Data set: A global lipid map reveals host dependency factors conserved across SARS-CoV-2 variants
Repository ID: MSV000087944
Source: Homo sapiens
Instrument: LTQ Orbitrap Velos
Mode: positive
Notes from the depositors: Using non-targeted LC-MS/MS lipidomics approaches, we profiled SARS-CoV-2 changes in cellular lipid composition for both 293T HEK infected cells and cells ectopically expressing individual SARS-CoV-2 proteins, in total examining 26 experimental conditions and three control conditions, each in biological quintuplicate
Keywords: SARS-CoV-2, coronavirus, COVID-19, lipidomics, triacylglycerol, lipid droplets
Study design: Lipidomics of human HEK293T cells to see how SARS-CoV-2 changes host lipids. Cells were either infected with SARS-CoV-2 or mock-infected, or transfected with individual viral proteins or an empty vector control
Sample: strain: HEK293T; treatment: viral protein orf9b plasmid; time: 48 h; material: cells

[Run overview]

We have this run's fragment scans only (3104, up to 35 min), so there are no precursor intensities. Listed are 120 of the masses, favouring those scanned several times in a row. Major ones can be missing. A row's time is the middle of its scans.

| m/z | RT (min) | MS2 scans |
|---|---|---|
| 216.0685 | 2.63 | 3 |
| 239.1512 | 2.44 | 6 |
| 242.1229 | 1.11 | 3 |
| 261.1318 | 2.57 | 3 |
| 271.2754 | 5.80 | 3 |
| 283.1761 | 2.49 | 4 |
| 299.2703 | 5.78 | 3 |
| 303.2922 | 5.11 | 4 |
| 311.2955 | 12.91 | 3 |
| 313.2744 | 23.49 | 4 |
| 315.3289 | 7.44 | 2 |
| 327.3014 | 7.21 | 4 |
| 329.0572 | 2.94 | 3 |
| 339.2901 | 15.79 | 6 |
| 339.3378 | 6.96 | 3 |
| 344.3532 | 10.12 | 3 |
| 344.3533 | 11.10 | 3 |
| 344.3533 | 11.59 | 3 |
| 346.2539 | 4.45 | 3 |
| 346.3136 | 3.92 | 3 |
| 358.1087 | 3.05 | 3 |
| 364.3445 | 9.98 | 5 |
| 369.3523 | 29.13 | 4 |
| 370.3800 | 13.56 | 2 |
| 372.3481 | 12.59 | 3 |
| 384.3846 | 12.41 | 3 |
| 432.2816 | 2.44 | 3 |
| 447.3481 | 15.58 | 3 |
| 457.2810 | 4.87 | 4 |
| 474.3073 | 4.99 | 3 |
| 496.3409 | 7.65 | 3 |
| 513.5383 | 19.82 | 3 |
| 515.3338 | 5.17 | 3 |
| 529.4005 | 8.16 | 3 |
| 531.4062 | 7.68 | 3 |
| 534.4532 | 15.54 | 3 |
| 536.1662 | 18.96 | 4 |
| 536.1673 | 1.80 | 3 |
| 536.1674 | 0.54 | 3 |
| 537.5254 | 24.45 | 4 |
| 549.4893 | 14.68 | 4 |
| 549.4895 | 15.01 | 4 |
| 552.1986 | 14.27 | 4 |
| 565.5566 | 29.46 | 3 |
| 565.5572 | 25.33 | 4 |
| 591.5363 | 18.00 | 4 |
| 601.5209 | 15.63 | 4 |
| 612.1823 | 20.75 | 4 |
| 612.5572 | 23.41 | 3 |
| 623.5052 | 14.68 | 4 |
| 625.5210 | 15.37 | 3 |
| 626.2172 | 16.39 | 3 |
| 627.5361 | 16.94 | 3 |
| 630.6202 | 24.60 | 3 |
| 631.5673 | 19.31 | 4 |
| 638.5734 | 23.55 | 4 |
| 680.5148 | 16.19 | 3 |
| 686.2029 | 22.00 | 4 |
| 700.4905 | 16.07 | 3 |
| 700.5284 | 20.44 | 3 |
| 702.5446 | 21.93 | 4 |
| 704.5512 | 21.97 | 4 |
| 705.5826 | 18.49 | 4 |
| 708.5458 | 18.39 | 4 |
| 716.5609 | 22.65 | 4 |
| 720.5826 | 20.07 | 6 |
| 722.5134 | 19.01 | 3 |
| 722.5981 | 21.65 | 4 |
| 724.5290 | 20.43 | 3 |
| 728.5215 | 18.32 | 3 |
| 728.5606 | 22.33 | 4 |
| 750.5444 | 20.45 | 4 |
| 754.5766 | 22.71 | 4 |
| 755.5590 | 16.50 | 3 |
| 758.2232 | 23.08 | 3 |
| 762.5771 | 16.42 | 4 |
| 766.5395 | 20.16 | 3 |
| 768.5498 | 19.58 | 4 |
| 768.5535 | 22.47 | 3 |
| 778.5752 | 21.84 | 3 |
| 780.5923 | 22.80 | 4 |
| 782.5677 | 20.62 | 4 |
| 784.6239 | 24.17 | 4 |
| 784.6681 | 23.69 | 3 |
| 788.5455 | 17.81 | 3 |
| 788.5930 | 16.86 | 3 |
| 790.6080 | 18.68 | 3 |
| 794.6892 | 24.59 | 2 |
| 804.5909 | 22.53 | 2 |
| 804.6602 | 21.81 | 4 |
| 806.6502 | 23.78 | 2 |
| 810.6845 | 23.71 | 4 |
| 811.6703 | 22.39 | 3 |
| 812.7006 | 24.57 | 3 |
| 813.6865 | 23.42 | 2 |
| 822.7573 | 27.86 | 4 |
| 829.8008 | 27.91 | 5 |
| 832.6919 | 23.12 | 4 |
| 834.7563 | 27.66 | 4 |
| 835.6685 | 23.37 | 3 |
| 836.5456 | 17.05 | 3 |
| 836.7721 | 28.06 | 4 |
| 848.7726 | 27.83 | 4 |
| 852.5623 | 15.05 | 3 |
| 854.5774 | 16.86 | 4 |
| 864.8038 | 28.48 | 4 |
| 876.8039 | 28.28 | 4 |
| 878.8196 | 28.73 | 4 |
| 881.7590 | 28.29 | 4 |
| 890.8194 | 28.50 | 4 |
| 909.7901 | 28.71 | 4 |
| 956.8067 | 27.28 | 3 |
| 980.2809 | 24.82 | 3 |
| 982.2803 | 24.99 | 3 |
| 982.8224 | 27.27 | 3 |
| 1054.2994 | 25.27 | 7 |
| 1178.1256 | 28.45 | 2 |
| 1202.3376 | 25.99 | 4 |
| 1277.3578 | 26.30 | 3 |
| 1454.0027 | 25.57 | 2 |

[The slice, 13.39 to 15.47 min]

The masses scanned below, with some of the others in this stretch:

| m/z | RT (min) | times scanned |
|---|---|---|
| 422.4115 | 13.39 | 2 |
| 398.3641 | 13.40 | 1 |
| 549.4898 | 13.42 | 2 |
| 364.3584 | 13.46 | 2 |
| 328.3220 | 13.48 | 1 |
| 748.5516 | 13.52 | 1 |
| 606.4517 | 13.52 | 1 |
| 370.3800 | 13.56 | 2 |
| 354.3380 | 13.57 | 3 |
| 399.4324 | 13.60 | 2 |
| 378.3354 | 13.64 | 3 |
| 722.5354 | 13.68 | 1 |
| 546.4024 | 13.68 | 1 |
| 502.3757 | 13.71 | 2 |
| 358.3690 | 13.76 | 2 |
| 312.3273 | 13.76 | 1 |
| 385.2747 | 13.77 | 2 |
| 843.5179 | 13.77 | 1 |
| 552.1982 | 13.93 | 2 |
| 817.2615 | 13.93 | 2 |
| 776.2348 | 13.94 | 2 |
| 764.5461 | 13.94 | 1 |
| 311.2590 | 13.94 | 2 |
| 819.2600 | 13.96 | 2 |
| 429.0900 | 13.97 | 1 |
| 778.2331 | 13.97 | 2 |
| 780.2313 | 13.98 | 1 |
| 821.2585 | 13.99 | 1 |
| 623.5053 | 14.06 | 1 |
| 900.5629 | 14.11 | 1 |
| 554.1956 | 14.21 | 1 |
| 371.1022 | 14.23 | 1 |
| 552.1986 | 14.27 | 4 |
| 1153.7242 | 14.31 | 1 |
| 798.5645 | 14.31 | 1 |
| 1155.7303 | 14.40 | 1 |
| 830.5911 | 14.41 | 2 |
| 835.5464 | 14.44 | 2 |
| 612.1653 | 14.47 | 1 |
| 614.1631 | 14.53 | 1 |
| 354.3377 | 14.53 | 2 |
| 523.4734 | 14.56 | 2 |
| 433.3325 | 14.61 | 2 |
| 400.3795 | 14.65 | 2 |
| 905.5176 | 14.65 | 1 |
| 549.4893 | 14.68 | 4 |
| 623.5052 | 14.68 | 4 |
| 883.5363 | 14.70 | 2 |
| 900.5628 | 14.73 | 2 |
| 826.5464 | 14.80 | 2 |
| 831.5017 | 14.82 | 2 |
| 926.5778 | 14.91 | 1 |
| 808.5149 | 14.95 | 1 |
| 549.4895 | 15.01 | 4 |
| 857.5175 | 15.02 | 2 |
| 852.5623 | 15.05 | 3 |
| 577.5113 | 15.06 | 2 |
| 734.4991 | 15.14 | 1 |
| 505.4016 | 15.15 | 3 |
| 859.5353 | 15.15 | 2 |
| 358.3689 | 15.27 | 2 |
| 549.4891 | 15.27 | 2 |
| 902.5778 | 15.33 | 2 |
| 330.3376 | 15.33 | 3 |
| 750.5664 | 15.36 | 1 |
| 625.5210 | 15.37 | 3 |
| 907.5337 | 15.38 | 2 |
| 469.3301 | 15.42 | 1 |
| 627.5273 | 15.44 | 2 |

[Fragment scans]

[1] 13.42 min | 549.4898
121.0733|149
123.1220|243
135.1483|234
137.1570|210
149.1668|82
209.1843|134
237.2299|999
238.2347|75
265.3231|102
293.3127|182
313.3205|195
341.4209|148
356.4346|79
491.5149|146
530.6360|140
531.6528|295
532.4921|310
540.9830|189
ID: Ion formula C35H65O4+; adduct and structure open. This scan alone may not settle the call. Some main peaks are unassigned, so the spectrum may be mixed.

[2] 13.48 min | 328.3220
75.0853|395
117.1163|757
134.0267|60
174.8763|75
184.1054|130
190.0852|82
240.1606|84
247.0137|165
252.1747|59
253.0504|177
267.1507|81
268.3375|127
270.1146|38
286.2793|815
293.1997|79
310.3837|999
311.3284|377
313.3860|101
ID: Best ion formula, uncertain: C20H42NO2+. Some main peaks are unassigned, so the spectrum may be mixed.

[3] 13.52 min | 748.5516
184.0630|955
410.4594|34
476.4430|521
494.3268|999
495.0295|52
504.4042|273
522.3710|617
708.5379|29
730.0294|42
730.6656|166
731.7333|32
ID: Best ion formula, uncertain: C46H71N5NaO2+. (p = 0.59).
Fragment ions:
  184.0630 C9H6N5+
  494.3268 C30H41N5Na+
  504.4042 C30H51N5Na+

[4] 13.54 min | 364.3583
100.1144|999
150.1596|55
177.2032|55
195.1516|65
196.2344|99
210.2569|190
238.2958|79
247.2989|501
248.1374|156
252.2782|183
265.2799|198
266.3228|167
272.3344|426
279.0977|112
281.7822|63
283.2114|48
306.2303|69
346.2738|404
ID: Best ion formula, uncertain: C24H46NO+. This scan alone may not settle the call. Some main peaks are unassigned, so the spectrum may be mixed.

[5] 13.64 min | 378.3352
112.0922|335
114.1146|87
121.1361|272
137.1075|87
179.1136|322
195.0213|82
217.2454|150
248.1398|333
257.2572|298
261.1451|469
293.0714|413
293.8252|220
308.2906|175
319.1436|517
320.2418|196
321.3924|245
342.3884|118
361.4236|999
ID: Ion formula C22H45NNaO2+; adduct and structure open. This ion alone may not settle the call. Some main peaks are unassigned, so the spectrum may be mixed.

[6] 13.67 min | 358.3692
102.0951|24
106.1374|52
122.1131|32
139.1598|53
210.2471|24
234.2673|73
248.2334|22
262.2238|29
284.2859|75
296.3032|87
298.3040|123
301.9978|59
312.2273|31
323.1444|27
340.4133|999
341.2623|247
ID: Best ion formula, uncertain: C22H48NO2+. This scan alone may not settle the call.

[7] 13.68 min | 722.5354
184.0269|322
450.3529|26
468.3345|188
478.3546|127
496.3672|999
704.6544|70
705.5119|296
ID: Best ion formula, uncertain: C38H77NO9P+. This scan alone may not settle the call. Some main peaks are unassigned, so the spectrum may be mixed.

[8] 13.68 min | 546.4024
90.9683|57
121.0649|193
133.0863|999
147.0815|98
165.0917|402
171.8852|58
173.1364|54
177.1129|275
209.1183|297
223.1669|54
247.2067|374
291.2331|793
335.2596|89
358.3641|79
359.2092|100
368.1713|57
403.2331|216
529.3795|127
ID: [M+NH4]+ of C29H52O8; a weak lead is CCCCCCCCCc1ccc(OCCOCCOCCOCCOCCOCCOCCO)cc1 or something close to it. (p = 0.51).
Fragment ions:
  121.0649 C8H9O+
  147.0815 C10H11O+
  165.0917 C10H13O2+
  209.1183 C12H17O3+
  247.2067 C17H27O+
  291.2331 C19H31O2+
  403.2331 C20H35O8+
Candidates for C29H52O8 [M+NH4]+, with the chance of each:
  CCCCCCCCCc1ccc(OCCOCCOCCOCCOCCOCCOCCO)cc1: 0.21
  CCCCCCC(C)(C)c1ccc(OCCOCCOCCOCCOCCOCCOCCO)cc1: 0.17
  none of these: 0.62

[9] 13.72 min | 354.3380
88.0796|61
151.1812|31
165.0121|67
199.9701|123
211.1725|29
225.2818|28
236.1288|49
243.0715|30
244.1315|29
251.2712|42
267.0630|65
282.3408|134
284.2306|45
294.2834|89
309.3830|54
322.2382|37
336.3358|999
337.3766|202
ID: Best ion formula, uncertain: C22H44NO2+. This scan alone may not settle the call. Some main peaks are unassigned, so the spectrum may be mixed.

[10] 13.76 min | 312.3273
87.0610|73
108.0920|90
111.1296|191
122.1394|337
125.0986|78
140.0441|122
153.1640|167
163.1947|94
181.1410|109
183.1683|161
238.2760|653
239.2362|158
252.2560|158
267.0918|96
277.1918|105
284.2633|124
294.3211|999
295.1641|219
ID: Best ion formula, uncertain: C20H42NO+. This scan alone may not settle the call. Some main peaks are unassigned, so the spectrum may be mixed.

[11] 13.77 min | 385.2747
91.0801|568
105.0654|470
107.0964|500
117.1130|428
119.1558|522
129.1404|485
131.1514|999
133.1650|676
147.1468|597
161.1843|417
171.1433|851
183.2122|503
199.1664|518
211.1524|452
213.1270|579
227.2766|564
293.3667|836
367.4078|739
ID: Best ion formula, uncertain: C25H37O3+. Some main peaks are unassigned, so the spectrum may be mixed.

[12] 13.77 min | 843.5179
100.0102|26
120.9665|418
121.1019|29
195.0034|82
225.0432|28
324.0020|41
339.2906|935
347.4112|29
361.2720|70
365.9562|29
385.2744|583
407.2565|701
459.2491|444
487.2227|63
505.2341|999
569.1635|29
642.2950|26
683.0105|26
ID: Best ion formula, uncertain: C46H77NaO10P+.
Fragment ions:
  195.0034 C3H9NaO6P+
  339.2906 C21H39O3+
  361.2720 C21H38NaO3+
  385.2744 C25H37O3+
  459.2491 C21H41NaO7P+
  487.2227 C25H37NaO6P+
  505.2341 C25H39NaO7P+

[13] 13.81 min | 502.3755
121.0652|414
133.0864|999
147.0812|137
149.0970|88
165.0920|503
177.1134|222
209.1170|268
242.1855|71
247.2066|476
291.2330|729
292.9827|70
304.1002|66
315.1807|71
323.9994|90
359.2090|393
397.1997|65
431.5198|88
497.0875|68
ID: [M+NH4]+ of C27H48O7; a weak lead is CCCCCCCCCc1ccc(OCCOCCOCCOCCOCCOCCO)cc1 or something close to it. (p = 0.51). Likely class: Benzene and substituted derivatives.
Fragment ions:
  121.0652 C8H9O+
  147.0812 C10H11O+
  149.0970 C10H13O+
  165.0920 C10H13O2+
  209.1170 C12H17O3+
  247.2066 C17H27O+
  315.1807 C16H27O6+
Candidates for C27H48O7 [M+NH4]+, with the chance of each:
  CCCCCCCCCc1ccc(OCCOCCOCCOCCOCCOCCO)cc1: 0.37
  CCCCCCC(C)(C)c1ccc(OCCOCCOCCOCCOCCOCCO)cc1: 0.29
  CCC(C)CCC(CC)c1ccc(OCCOCCOCCOCCOCCOCCO)cc1: 0.04
  none of these: 0.30

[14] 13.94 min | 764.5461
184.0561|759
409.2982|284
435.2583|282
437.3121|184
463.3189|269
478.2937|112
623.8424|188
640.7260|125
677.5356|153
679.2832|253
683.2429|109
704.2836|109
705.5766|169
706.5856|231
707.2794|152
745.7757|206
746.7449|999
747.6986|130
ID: Best ion formula, uncertain: C40H79NO10P+.

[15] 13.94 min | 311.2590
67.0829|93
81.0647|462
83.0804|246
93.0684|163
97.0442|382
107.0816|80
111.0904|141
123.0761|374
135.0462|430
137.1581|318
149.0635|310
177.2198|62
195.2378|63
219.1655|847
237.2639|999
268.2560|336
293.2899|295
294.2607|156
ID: Ion formula C19H35O3+; adduct and structure open. This scan alone may not settle the call. Some main peaks are unassigned, so the spectrum may be mixed.

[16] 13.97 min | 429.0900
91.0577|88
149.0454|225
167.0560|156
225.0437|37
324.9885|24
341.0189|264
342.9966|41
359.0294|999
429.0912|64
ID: Reads as siloxane background ion. (p = 0.95)

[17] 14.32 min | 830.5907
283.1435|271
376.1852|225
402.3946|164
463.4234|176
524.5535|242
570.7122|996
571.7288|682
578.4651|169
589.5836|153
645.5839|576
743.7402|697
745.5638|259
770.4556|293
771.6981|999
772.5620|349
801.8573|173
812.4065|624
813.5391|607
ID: phosphatidylserine; PS 39:2; C45H84NO10P; [M+H]+.
Fragment ions:
  402.3946 C24H52NO3+
  645.5839 C42H77O4+
  772.5620 C43H81O9P+•

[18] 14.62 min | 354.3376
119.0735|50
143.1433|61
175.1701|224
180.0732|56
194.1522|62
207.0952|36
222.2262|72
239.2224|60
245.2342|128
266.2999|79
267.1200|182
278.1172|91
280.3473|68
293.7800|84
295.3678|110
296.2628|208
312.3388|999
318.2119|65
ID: Ion formula C22H44NO2+; adduct and structure open. (p = 0.93).
Fragment ions:
  143.1433 C9H19O+
  175.1701 C10H23O2+

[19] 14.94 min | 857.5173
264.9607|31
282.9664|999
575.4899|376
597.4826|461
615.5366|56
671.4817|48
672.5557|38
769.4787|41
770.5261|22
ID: Best ion formula, uncertain: C43H79NaO13P+. This scan alone may not settle the call.

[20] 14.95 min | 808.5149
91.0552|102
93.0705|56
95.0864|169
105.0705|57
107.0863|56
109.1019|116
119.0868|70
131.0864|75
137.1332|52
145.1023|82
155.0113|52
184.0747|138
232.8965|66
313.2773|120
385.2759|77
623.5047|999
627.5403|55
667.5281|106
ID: Fragments are those of a phosphatidylserine. Mass fits PS 38:6, C44H74NO10P, as [M+H]+.
Fragment ions:
  91.0552 C7H7+
  93.0705 C7H9+
  95.0864 C7H11+
  105.0705 C8H9+
  107.0863 C8H11+
  109.1019 C8H13+
  119.0868 C9H11+
  131.0864 C10H11+
  137.1332 C10H17+
  145.1023 C11H13+
  155.0113 C3H8O5P+
  313.2773 C22H35N+•
  385.2759 C25H37O3+

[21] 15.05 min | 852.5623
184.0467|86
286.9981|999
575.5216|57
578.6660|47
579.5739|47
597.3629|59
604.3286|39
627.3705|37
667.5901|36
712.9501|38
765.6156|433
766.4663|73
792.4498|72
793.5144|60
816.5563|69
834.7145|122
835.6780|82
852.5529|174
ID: Best ion formula, uncertain: C48H79NNaO10+. This ion alone may not settle the call. (p = 0.66).
Fragment ions:
  184.0467 C4H10NO7+
  575.5216 C41H67O+
  579.5739 C38H75O3+
  597.3629 C30H54NaO10+
  852.5529 precursor

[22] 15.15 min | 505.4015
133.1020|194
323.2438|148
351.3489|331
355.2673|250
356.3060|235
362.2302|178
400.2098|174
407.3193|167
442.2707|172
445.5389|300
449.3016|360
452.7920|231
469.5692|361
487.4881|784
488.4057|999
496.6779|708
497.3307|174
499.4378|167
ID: Best ion formula, uncertain: C30H53N2O4+. This scan alone may not settle the call. Some main peaks are unassigned, so the spectrum may be mixed.

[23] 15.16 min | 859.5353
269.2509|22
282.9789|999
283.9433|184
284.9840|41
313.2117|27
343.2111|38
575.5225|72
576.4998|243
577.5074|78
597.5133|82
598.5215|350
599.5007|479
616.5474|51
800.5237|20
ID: Best ion formula, uncertain: C45H80O13P+.

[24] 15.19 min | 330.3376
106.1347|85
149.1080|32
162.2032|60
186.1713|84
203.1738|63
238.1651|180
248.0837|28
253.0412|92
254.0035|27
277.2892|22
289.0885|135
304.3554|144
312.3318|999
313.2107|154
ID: Best ion formula, uncertain: C20H44NO2+.

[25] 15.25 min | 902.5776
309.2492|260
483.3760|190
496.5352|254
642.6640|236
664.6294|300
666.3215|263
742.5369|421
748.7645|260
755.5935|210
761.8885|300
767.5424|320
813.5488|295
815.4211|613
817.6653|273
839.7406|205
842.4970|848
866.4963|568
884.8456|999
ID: Best ion formula, uncertain: C47H85NO13P+.

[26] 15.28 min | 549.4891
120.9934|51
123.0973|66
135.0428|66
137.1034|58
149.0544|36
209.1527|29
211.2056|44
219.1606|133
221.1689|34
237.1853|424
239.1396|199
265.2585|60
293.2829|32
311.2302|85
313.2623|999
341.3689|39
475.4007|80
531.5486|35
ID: Ion formula C35H65O4+; adduct and structure open. This scan alone may not settle the call. Some main peaks are unassigned, so the spectrum may be mixed.

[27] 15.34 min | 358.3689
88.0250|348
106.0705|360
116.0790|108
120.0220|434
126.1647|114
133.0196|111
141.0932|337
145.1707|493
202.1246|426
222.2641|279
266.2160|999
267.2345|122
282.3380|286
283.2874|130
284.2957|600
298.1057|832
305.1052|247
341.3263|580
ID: Best ion formula, uncertain: C22H48NO2+.

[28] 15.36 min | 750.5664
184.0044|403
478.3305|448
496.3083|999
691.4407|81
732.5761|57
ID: Best ion formula, uncertain: C40H81NO9P+. This scan alone may not settle the call.

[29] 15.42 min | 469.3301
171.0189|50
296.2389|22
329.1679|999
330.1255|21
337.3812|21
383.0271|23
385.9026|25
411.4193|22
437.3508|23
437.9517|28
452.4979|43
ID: Best ion formula, uncertain: C28H46NaO4+. This scan alone may not settle the call. Some main peaks are unassigned, so the spectrum may be mixed.

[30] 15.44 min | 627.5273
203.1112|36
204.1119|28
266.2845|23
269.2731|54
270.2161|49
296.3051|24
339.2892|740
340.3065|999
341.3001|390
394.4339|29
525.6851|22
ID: Best ion formula, uncertain: C41H69O4+. What was isolated is the M+2 isotope of that ion.

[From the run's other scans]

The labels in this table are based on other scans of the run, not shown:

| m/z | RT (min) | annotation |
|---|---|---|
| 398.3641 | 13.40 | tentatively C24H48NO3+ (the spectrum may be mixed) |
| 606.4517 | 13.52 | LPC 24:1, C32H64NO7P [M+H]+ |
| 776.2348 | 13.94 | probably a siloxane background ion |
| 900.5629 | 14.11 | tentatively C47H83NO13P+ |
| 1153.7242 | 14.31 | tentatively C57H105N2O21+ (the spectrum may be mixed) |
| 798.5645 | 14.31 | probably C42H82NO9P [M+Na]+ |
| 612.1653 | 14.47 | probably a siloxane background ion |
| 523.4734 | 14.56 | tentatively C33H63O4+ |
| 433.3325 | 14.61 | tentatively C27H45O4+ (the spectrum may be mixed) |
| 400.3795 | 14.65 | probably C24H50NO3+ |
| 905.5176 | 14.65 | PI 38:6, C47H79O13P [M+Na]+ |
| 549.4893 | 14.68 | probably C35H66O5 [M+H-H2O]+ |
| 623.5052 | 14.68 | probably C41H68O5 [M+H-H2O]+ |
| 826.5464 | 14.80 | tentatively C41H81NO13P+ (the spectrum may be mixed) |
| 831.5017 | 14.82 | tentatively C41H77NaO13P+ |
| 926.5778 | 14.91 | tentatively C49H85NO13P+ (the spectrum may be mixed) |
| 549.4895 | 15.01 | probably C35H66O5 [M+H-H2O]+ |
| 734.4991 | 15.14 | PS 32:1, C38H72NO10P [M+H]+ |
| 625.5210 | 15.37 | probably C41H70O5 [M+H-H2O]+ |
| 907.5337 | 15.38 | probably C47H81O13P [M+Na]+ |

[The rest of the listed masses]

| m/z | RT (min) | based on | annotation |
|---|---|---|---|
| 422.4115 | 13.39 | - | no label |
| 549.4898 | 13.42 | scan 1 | probably C35H65O4+ (the spectrum may be mixed) |
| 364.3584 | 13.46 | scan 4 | tentatively C24H46NO+ (the spectrum may be mixed) |
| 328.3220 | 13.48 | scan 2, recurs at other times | tentatively C20H42NO2+ (the spectrum may be mixed) (perhaps background, or a peak's tail) |
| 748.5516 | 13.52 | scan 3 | tentatively C46H71N5NaO2+ |
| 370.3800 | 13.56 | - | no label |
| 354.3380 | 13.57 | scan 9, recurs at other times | tentatively C22H44NO2+ (the spectrum may be mixed) (perhaps background, or a peak's tail) |
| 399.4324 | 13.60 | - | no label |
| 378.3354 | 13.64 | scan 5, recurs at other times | probably C22H45NNaO2+ (the spectrum may be mixed) (perhaps background, or a peak's tail) |
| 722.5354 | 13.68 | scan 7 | tentatively C38H77NO9P+ (the spectrum may be mixed) |
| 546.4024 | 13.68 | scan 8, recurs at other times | tentatively CCCCCCCCCc1ccc(OCCOCCOCCOCCOCCOCCOCCO)cc1 or an isomer, C29H52O8 [M+NH4]+, usually a lab contaminant (perhaps background, or a peak's tail) |
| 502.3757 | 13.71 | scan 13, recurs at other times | tentatively CCCCCCCCCc1ccc(OCCOCCOCCOCCOCCOCCO)cc1 or an isomer, C27H48O7 [M+NH4]+, usually a lab contaminant (perhaps background, or a peak's tail) |
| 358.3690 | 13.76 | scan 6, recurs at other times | tentatively C22H48NO2+ (perhaps background, or a peak's tail) |
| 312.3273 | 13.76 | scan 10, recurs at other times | tentatively C20H42NO+ (the spectrum may be mixed) (perhaps background, or a peak's tail) |
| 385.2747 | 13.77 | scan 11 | tentatively C25H37O3+ (the spectrum may be mixed) |
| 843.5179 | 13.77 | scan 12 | tentatively C46H77NaO10P+ |
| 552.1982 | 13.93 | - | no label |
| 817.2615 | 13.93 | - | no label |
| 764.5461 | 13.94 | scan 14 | tentatively C40H79NO10P+ |
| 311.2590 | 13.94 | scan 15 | probably C19H35O3+ (the spectrum may be mixed) |
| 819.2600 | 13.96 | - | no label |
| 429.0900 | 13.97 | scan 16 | probably a siloxane background ion |
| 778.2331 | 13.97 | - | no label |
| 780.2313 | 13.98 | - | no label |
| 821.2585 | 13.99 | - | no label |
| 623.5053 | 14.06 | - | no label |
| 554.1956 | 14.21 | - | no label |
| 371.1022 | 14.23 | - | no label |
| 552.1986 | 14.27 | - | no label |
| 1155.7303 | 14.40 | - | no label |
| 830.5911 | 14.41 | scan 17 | PS 39:2, C45H84NO10P [M+H]+ |
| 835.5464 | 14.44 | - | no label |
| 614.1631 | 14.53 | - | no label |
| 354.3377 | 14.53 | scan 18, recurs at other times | C22H44NO2+ (perhaps background, or a peak's tail) |
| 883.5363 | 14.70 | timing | probably [M+H]+ of the molecule that gives 905.5176 (PI 38:6) |
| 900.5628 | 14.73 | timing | probably [M+NH4]+ of the molecule that gives 905.5176 (PI 38:6) |
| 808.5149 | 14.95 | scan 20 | PS 38:6, C44H74NO10P [M+H]+ |
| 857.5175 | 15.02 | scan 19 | tentatively C43H79NaO13P+ |
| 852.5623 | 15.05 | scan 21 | tentatively C48H79NNaO10+ |
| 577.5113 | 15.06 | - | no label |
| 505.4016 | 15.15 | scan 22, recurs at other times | tentatively C30H53N2O4+ (the spectrum may be mixed) (perhaps background, or a peak's tail) |
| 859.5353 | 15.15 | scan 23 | tentatively C45H80O13P+ |
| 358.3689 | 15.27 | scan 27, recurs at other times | tentatively C22H48NO2+ (perhaps background, or a peak's tail) |
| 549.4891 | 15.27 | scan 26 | probably C35H65O4+ (the spectrum may be mixed) |
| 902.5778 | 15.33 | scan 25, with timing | probably [M+NH4]+ of the molecule that gives 907.5337 (C47H81O13P) |
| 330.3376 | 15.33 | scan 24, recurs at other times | tentatively C20H44NO2+ (perhaps background, or a peak's tail) |
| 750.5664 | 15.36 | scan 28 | tentatively C40H81NO9P+ |
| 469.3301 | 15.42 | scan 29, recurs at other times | tentatively C28H46NaO4+ (the spectrum may be mixed) (perhaps background, or a peak's tail) |
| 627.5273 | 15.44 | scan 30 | perhaps an isotope peak of C41H69O4+ |

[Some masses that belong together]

- At 14.65 min, 3 masses probably come from one molecule, PI 38:6 (C47H79O13P): 905.5176 [M+Na]+, 883.5363 [M+H]+ and 900.5628 [M+NH4]+.
- At 15.38 min, 2 masses probably come from one molecule, C47H81O13P: 907.5337 [M+Na]+ and 902.5778 [M+NH4]+.